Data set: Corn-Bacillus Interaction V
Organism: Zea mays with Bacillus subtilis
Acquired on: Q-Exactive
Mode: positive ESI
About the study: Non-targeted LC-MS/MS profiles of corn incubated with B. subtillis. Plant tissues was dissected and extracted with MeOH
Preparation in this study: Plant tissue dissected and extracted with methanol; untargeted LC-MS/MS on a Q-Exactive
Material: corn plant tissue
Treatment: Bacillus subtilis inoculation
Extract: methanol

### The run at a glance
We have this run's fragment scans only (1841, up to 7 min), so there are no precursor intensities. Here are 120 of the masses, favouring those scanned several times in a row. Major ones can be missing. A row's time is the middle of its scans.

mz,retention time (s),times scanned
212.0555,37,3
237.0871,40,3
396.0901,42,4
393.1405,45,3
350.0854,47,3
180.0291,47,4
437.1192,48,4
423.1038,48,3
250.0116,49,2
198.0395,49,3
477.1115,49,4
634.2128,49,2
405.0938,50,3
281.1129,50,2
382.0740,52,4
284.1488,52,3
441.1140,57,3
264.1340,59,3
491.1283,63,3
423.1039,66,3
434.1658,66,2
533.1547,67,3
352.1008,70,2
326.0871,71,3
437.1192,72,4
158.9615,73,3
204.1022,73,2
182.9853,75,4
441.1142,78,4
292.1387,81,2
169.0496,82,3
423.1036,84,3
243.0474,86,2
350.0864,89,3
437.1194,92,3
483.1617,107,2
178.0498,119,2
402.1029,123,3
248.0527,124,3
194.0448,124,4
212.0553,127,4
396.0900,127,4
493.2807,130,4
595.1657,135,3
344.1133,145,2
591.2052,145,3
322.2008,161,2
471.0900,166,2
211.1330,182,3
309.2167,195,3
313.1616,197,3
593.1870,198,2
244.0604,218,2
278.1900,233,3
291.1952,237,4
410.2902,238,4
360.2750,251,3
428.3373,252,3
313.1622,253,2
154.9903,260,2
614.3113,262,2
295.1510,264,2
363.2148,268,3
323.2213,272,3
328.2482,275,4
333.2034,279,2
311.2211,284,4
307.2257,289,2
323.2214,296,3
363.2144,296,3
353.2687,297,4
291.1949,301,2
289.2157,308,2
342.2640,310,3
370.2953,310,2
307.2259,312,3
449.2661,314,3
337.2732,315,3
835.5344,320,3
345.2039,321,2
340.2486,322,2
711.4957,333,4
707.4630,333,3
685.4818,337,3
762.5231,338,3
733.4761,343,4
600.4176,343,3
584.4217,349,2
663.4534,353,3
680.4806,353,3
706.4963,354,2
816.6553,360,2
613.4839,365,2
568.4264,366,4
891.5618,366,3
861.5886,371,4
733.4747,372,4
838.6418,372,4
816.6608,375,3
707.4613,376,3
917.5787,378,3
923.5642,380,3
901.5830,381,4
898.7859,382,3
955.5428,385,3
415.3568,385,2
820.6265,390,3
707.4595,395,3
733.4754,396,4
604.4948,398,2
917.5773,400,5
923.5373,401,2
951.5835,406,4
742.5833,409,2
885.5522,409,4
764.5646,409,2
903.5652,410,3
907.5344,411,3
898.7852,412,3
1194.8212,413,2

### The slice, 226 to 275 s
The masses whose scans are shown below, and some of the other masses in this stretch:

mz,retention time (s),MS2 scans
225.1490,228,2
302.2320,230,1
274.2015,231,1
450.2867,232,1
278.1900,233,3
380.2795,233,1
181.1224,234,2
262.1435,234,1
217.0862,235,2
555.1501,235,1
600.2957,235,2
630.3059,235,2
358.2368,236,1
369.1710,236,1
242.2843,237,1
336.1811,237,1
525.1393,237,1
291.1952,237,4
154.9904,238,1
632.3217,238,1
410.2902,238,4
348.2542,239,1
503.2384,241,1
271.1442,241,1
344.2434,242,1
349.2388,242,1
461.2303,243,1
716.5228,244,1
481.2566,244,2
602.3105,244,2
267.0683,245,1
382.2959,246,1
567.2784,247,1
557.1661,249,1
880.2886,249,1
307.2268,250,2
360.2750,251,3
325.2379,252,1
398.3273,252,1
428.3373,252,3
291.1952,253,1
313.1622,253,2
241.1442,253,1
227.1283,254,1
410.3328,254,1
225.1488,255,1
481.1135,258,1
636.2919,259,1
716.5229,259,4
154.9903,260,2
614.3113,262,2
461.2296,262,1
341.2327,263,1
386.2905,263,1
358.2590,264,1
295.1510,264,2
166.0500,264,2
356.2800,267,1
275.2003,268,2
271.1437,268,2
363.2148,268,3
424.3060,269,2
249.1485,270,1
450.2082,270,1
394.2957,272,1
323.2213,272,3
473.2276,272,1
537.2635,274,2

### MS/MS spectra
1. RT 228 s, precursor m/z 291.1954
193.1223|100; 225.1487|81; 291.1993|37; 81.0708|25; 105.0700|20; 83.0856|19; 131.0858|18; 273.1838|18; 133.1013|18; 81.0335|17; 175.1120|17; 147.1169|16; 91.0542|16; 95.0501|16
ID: Ion formula C18H27O3+; adduct and structure open.
Assigned peaks:
81.0335 = C5H5O+
81.0708 = C6H9+
83.0856 = C6H11+
91.0542 = C7H7+
95.0501 = C6H7O+
105.0700 = C8H9+
131.0858 = C10H11+
133.1013 = C10H13+
147.1169 = C11H15+
175.1120 = C12H15O+
193.1223 = C12H17O2+ (C6H10O lost)
225.1487 = C13H21O3+ (C5H6 lost)
273.1838 = C18H25O2+ (H2O lost)

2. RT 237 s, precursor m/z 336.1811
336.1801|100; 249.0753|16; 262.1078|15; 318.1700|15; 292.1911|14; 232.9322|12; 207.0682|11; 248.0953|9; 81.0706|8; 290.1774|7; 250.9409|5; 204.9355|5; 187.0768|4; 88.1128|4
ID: Ion C18H26NO5+, likely [M+H]+ of C18H25NO5; structure open. This scan alone may not settle the call.
Assigned peaks:
81.0706 = C6H9+
88.1128 = C5H14N+
249.0753 = C13H13O5+ (C5H13N lost)
262.1078 = C14H16NO4+ (C4H10O lost)
292.1911 = C17H26NO3+ (CO2 lost)
318.1700 = C18H24NO4+ (H2O lost)
336.1801 = precursor

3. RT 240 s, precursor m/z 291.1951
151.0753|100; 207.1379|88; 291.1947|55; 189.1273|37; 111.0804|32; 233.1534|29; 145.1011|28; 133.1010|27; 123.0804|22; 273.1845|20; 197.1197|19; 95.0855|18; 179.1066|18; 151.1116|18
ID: Ion formula C18H27O3+; adduct and structure open.
Assigned peaks:
95.0855 = C7H11+
111.0804 = C7H11O+
123.0804 = C8H11O+
133.1010 = C10H13+
145.1011 = C11H13+
151.0753 = C9H11O2+
151.1116 = C10H15O+
179.1066 = C11H15O2+
189.1273 = C13H17O+
207.1379 = C13H19O2+ (C5H8O lost)
233.1534 = C15H21O2+ (C3H6O lost)
273.1845 = C18H25O2+ (H2O lost)
291.1947 = precursor

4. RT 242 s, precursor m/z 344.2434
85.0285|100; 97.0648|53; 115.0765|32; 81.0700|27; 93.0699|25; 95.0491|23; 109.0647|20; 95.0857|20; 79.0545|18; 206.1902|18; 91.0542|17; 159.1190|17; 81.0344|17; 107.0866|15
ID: Ion C18H34NO5+, likely [M+NH4]+ of C18H30O5; structure open.
Assigned peaks:
79.0545 = C6H7+
81.0344 = C5H5O+
81.0700 = C6H9+
85.0285 = C4H5O2+
91.0542 = C7H7+
93.0699 = C7H9+
95.0491 = C6H7O+
95.0857 = C7H11+
97.0648 = C6H9O+
109.0647 = C7H9O+
206.1902 = C14H24N+

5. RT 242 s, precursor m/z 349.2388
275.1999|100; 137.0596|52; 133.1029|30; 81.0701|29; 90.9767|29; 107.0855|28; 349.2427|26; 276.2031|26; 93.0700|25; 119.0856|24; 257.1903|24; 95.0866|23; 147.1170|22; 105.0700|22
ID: Ion formula C21H33O4+; adduct and structure open.
Candidates for C21H34O5 [M+H-H2O]+, with the chance of each:
CCC=CCC1C(=O)C=CC1CCCCCCCC(=O)OCC(O)CO 0.38
other 0.62
Assigned peaks:
81.0701 = C6H9+
93.0700 = C7H9+
105.0700 = C8H9+
107.0855 = C8H11+
119.0856 = C9H11+
137.0596 = C8H9O2+
147.1170 = C11H15+
257.1903 = C18H25O+ (C3H8O3 lost)
275.1999 = C18H27O2+ (C3H6O2 lost)

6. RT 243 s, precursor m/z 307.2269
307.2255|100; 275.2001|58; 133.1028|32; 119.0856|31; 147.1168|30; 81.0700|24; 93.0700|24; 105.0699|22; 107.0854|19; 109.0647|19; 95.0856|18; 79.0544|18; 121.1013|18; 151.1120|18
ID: Ion formula C19H31O3+; adduct and structure open.
Candidates for C19H30O3 [M+H]+, with the chance of each:
CCC=CCC1=C(CCCCCCCC(=O)OC)CCC1=O (in silico) 0.07
CCCC=CC1=C(CCCCCCCC(=O)OC)C(=O)CC1 0.04
other 0.89
Assigned peaks:
79.0544 = C6H7+
81.0700 = C6H9+
93.0700 = C7H9+
95.0856 = C7H11+
105.0699 = C8H9+
107.0854 = C8H11+
109.0647 = C7H9O+
119.0856 = C9H11+
121.1013 = C9H13+
147.1168 = C11H15+
151.1120 = C10H15O+
275.2001 = C18H27O2+ (CH4O lost)
307.2255 = precursor

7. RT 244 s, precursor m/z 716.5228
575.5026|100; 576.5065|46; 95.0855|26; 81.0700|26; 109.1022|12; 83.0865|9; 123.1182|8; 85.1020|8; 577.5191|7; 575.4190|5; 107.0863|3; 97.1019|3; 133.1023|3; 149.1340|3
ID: phosphatidylethanolamine; PE 34:2; C39H74NO8P; [M+H]+.
Assigned peaks:
81.0700 = C6H9+
83.0865 = C6H11+
85.1020 = C6H13+
95.0855 = C7H11+
575.5026 = C37H67O4+
577.5191 = C37H69O4+

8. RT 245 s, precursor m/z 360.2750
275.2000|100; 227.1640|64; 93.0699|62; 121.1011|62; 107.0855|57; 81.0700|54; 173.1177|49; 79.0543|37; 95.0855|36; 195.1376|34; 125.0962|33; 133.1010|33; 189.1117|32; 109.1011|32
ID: Ion C19H38NO5+, likely [M+NH4]+ of C19H34O5; structure open.
Assigned peaks:
79.0543 = C6H7+
81.0700 = C6H9+
93.0699 = C7H9+
95.0855 = C7H11+
107.0855 = C8H11+
109.1011 = C8H13+
121.1011 = C9H13+
125.0962 = C8H13O+
133.1010 = C10H13+
173.1177 = C9H17O3+
189.1117 = C9H17O4+
195.1376 = C12H19O2+
227.1640 = C13H23O3+
275.2000 = C18H27O2+

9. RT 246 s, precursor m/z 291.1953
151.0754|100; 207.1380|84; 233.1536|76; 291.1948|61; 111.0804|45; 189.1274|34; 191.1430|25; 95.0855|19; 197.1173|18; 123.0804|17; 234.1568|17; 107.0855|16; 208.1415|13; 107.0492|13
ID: Appears at about the same time as scan 4, and the two masses fit one molecule, C18H30O5, as [M+NH4]+ there and [M+H-2H2O]+ here. The ion is then C18H27O3+.
Assigned peaks:
95.0855 = C7H11+
107.0492 = C7H7O+
107.0855 = C8H11+
111.0804 = C7H11O+
123.0804 = C8H11O+
151.0754 = C9H11O2+
189.1274 = C13H17O+
191.1430 = C13H19O+
197.1173 = C11H17O3+ (C7H10 lost)
207.1380 = C13H19O2+ (C5H8O lost)
233.1536 = C15H21O2+ (C3H6O lost)
291.1948 = precursor

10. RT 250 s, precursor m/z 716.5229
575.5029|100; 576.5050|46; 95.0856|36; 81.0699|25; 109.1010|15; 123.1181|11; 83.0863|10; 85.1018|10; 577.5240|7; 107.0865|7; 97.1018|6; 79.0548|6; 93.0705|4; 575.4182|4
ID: [M+H]+ of PE 34:2, C39H74NO8P (rule-based lipid annotation).
Assigned peaks:
79.0548 = C6H7+
81.0699 = C6H9+
83.0863 = C6H11+
85.1018 = C6H13+
95.0856 = C7H11+
97.1018 = C7H13+
107.0865 = C8H11+
109.1010 = C8H13+
575.5029 = C37H67O4+

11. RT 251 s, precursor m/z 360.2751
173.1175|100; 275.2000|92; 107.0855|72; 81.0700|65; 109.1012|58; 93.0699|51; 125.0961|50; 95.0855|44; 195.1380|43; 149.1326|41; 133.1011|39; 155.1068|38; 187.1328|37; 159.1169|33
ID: Ion formula C19H38NO5+; adduct and structure open.
Assigned peaks:
81.0700 = C6H9+
93.0699 = C7H9+
95.0855 = C7H11+
107.0855 = C8H11+
109.1012 = C8H13+
125.0961 = C8H13O+
133.1011 = C10H13+
149.1326 = C11H17+
155.1068 = C9H15O2+
159.1169 = C12H15+
173.1175 = C9H17O3+
187.1328 = C10H19O3+
195.1380 = C12H19O2+
275.2000 = C18H27O2+

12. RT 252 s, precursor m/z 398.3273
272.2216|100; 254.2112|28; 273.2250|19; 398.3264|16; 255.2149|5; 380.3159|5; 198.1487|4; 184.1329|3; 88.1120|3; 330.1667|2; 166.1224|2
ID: Ion formula probably C23H44NO4+.
Assigned peaks:
254.2112 = C15H28NO2+
272.2216 = C15H30NO3+
380.3159 = C23H42NO3+ (H2O lost)
398.3264 = precursor

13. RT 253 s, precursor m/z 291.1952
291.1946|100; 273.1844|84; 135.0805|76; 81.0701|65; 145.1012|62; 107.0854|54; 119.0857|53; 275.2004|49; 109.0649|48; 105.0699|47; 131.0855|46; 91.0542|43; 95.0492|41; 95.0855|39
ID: Level 3: related to the [M+H]+ ion of 8-[3-oxo-2-[(E)-pent-2-enyl]cyclopenten-1-yl]octanoic acid, CCC=CCC1=C(CCCCCCCC(=O)O)CCC1=O, with -H2 (-2.0157 Da). So [M+H]+ of C18H26O3. The formula is firmer than the structure.
Assigned peaks:
81.0701 = C6H9+
91.0542 = C7H7+
95.0492 = C6H7O+
95.0855 = C7H11+
105.0699 = C8H9+
107.0854 = C8H11+
109.0649 = C7H9O+
119.0857 = C9H11+
131.0855 = C10H11+
135.0805 = C9H11O+
145.1012 = C11H13+
273.1844 = C18H25O2+ (H2O lost)
291.1946 = precursor

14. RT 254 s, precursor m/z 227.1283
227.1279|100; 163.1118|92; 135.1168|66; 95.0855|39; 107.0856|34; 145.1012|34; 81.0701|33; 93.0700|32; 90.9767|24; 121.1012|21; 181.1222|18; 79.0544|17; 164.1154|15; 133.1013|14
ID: Ion formula C12H19O4+; adduct and structure open.
Assigned peaks:
79.0544 = C6H7+
81.0701 = C6H9+
93.0700 = C7H9+
95.0855 = C7H11+
107.0856 = C8H11+
121.1012 = C9H13+
133.1013 = C10H13+ (C2H6O4 lost)
135.1168 = C10H15+ (C2H4O4 lost)
145.1012 = C11H13+
163.1118 = C11H15O+ (CH2O2 + H2O lost)
181.1222 = C11H17O2+ (CH2O2 lost)
227.1279 = precursor

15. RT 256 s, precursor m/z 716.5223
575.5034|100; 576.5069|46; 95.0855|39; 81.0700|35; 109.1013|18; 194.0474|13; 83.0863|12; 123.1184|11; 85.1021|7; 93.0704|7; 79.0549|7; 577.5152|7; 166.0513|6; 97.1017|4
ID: PE 34:2, C39H74NO8P, [M+H]+; phosphatidylethanolamine by its class-specific fragments.
Assigned peaks:
79.0549 = C6H7+
81.0700 = C6H9+
83.0863 = C6H11+
85.1021 = C6H13+
93.0704 = C7H9+
95.0855 = C7H11+
97.1017 = C7H13+
109.1013 = C8H13+
575.5034 = C37H67O4+

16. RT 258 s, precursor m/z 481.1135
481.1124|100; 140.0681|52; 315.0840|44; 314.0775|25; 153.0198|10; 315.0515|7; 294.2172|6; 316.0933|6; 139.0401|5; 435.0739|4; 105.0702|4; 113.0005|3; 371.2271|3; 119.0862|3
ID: Fragments with one fitting formula: 119.0862 C9H11+, 105.0702 C8H9+. No confident formula. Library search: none.

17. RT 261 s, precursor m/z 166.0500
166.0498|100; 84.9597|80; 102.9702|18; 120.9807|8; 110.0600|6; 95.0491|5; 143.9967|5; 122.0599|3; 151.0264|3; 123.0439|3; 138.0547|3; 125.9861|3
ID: Reads as calcium adduct ion (CaC2H12N3O3+).

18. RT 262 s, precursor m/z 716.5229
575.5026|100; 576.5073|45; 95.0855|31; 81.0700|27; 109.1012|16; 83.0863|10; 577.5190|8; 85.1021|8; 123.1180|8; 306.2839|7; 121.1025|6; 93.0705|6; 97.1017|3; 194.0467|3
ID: Fragments are those of a phosphatidylethanolamine. Mass fits PE 34:2, C39H74NO8P, as [M+H]+.
Assigned peaks:
81.0700 = C6H9+
83.0863 = C6H11+
85.1021 = C6H13+
93.0705 = C7H9+
95.0855 = C7H11+
109.1012 = C8H13+
575.5026 = C37H67O4+
577.5190 = C37H69O4+

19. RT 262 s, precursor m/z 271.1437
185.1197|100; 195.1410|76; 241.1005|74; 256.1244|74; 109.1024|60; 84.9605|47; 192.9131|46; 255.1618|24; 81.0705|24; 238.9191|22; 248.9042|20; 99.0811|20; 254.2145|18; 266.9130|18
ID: Fragments with one fitting formula: 99.0811 C6H11O+, 81.0705 C6H9+. No confident formula. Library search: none.

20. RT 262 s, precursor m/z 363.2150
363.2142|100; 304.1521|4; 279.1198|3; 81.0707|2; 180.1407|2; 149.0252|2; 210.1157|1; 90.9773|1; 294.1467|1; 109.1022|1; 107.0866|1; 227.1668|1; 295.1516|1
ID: Ion formula C19H32NaO5+; adduct and structure open. Another ion of the same compound would help confirm this.

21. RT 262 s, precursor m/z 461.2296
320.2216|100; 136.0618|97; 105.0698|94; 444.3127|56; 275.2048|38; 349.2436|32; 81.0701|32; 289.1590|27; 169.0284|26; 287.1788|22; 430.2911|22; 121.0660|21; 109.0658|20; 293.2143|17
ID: Fragments with one fitting formula: 136.0618 C5H6N5+, 105.0698 C8H9+, 81.0701 C6H9+. Commonly read as 136.0618 (protonated adenine), though other structures fit. No confident formula. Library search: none.

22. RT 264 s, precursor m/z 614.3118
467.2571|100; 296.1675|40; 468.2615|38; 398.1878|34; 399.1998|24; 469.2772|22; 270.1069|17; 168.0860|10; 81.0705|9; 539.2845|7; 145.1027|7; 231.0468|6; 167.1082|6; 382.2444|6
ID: Ion formula probably C29H48N3O9S+. Another ion of the same compound would help confirm this.
Assigned peaks:
81.0705 = C6H9+
168.0860 = C5H14NO5+
270.1069 = C15H16N3S+
296.1675 = C16H26NO2S+
382.2444 = C17H36NO8+
398.1878 = C19H30N2O5S+•
467.2571 = C24H39N2O5S+

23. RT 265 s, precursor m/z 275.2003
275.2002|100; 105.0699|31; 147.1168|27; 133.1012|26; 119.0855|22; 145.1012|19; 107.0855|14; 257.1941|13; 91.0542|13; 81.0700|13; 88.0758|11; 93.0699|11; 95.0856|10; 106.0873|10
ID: Ion formula C18H27O2+; adduct and structure open. Likely class: Fatty Acyls.
Assigned peaks:
81.0700 = C6H9+
91.0542 = C7H7+
93.0699 = C7H9+
95.0856 = C7H11+
105.0699 = C8H9+
107.0855 = C8H11+
119.0855 = C9H11+
133.1012 = C10H13+
145.1012 = C11H13+
147.1168 = C11H15+
275.2002 = precursor

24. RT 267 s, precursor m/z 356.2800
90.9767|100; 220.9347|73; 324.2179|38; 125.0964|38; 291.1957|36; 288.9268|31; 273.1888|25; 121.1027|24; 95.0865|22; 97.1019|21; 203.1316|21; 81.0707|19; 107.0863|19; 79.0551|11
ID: Ion formula probably C20H38NO4+. This scan alone may not settle the call. Much of the strong signal is not assigned to this ion.

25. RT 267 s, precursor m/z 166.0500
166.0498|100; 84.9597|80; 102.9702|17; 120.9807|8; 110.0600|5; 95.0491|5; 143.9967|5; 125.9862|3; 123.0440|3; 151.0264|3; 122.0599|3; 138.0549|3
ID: Reads as calcium adduct ion (CaC2H12N3O3+).

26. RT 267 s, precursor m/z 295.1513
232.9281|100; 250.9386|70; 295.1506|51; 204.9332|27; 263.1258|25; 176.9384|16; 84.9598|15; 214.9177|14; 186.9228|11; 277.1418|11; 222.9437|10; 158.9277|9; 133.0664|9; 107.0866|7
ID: Ion C14H24NaO5+, likely [M+Na]+ of C14H24O5; structure open. Much of the strong signal is not assigned to this ion.

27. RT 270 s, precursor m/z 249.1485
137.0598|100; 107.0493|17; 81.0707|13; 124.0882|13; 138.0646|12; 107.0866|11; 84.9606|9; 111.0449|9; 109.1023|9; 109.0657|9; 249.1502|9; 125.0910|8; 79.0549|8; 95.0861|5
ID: Ion formula C15H21O3+; adduct and structure open. Possibly formed in the source.
Assigned peaks:
79.0549 = C6H7+
81.0707 = C6H9+
95.0861 = C7H11+
107.0493 = C7H7O+
109.0657 = C7H9O+
111.0449 = C6H7O2+
137.0598 = C8H9O2+
249.1502 = precursor

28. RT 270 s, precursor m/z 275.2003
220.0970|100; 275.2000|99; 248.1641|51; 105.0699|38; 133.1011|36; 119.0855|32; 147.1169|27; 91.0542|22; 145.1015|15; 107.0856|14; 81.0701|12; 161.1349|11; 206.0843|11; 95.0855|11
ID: Ion formula C18H27O2+; adduct and structure open.
Assigned peaks:
81.0701 = C6H9+
91.0542 = C7H7+
95.0855 = C7H11+
105.0699 = C8H9+
107.0856 = C8H11+
119.0855 = C9H11+
133.1011 = C10H13+
145.1015 = C11H13+
147.1169 = C11H15+
275.2000 = precursor

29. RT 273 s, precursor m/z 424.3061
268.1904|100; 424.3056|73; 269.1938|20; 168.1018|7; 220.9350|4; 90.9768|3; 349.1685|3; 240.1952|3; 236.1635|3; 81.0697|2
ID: Candidate ion formulas, none certain: C24H42NO5+ 0.67. If C24H42NO5+: peaks explained: 268.1904 C15H26NO3+, 168.1018 C9H14NO2+. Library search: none.

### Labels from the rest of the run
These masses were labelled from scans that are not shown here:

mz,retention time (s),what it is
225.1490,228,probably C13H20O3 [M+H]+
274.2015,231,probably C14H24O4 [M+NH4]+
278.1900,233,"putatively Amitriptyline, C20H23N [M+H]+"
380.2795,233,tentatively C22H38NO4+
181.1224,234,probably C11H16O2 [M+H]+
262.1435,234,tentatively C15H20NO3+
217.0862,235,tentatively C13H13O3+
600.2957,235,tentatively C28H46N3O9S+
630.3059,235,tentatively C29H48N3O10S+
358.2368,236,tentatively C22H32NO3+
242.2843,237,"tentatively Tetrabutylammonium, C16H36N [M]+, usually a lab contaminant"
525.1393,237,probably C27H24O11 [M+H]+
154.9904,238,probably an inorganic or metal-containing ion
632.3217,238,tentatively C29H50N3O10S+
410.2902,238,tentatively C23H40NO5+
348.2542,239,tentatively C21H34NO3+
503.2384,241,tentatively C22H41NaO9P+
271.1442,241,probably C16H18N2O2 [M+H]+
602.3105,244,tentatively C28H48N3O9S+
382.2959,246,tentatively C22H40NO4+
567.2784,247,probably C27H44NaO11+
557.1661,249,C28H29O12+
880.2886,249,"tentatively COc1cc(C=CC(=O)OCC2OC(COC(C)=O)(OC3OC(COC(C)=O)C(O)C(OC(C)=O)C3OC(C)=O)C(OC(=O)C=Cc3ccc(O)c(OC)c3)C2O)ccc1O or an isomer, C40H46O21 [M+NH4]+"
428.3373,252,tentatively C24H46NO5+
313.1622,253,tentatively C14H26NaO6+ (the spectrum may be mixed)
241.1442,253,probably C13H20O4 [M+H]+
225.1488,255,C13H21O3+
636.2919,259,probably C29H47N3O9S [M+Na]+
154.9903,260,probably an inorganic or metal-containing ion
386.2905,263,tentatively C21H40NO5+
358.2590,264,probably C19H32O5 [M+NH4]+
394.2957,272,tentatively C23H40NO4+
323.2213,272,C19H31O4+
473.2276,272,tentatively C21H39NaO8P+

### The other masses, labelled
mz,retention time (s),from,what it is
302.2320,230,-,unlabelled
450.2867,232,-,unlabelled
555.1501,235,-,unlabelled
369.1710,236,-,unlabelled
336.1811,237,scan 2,probably C18H25NO5 [M+H]+
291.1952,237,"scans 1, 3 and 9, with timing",probably [M+H-2H2O]+ of the molecule that gives 344.2434 (C18H30O5)
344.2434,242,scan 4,probably C18H30O5 [M+NH4]+
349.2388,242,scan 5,C21H33O4+
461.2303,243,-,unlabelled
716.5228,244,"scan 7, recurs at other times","PE 34:2, C39H74NO8P [M+H]+ (perhaps background, or a peak's tail)"
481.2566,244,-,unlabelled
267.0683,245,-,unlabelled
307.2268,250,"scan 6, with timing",probably [M+H-2H2O]+ of the molecule that gives 360.2750 (C19H34O5)
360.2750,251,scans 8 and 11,probably C19H34O5 [M+NH4]+
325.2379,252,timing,probably [M+H-H2O]+ of the molecule that gives 360.2750 (C19H34O5)
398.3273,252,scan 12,tentatively C23H44NO4+
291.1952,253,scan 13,probably C18H26O3 [M+H]+
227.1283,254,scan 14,C12H19O4+
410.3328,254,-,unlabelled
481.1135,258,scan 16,unlabelled
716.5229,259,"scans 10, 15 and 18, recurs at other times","PE 34:2, C39H74NO8P [M+H]+ (perhaps background, or a peak's tail)"
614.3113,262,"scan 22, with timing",probably [M+H]+ of the molecule that gives 636.2919 (C29H47N3O9S)
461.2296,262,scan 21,unlabelled
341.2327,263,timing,probably [M+H]+ of the molecule that gives 358.2590 (C19H32O5)
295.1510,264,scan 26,probably C14H24O5 [M+Na]+ (the spectrum may be mixed)
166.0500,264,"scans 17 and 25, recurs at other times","probably a calcium adduct ion (perhaps background, or a peak's tail)"
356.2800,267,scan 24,tentatively C20H38NO4+ (the spectrum may be mixed)
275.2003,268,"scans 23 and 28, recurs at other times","C18H27O2+ (perhaps background, or a peak's tail)"
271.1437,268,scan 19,unlabelled
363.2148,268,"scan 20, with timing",probably [M+Na]+ of the molecule that gives 358.2590 (C19H32O5)
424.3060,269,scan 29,unlabelled
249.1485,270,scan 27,probably C15H21O3+
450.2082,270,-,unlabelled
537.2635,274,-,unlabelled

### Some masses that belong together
- At 242 s, 2 masses probably come from one molecule, C18H30O5: 344.2434 [M+NH4]+ and 291.1952 [M+H-2H2O]+.
- At 251 s, 3 masses probably come from one molecule, C19H34O5: 360.2750 [M+NH4]+, 325.2379 [M+H-H2O]+ and 307.2268 [M+H-2H2O]+.
- At 259 s, 2 masses probably come from one molecule, C29H47N3O9S: 636.2919 [M+Na]+ and 614.3113 [M+H]+.
- At 264 s, 3 masses probably come from one molecule, C19H32O5: 358.2590 [M+NH4]+, 341.2327 [M+H]+ and 363.2148 [M+Na]+.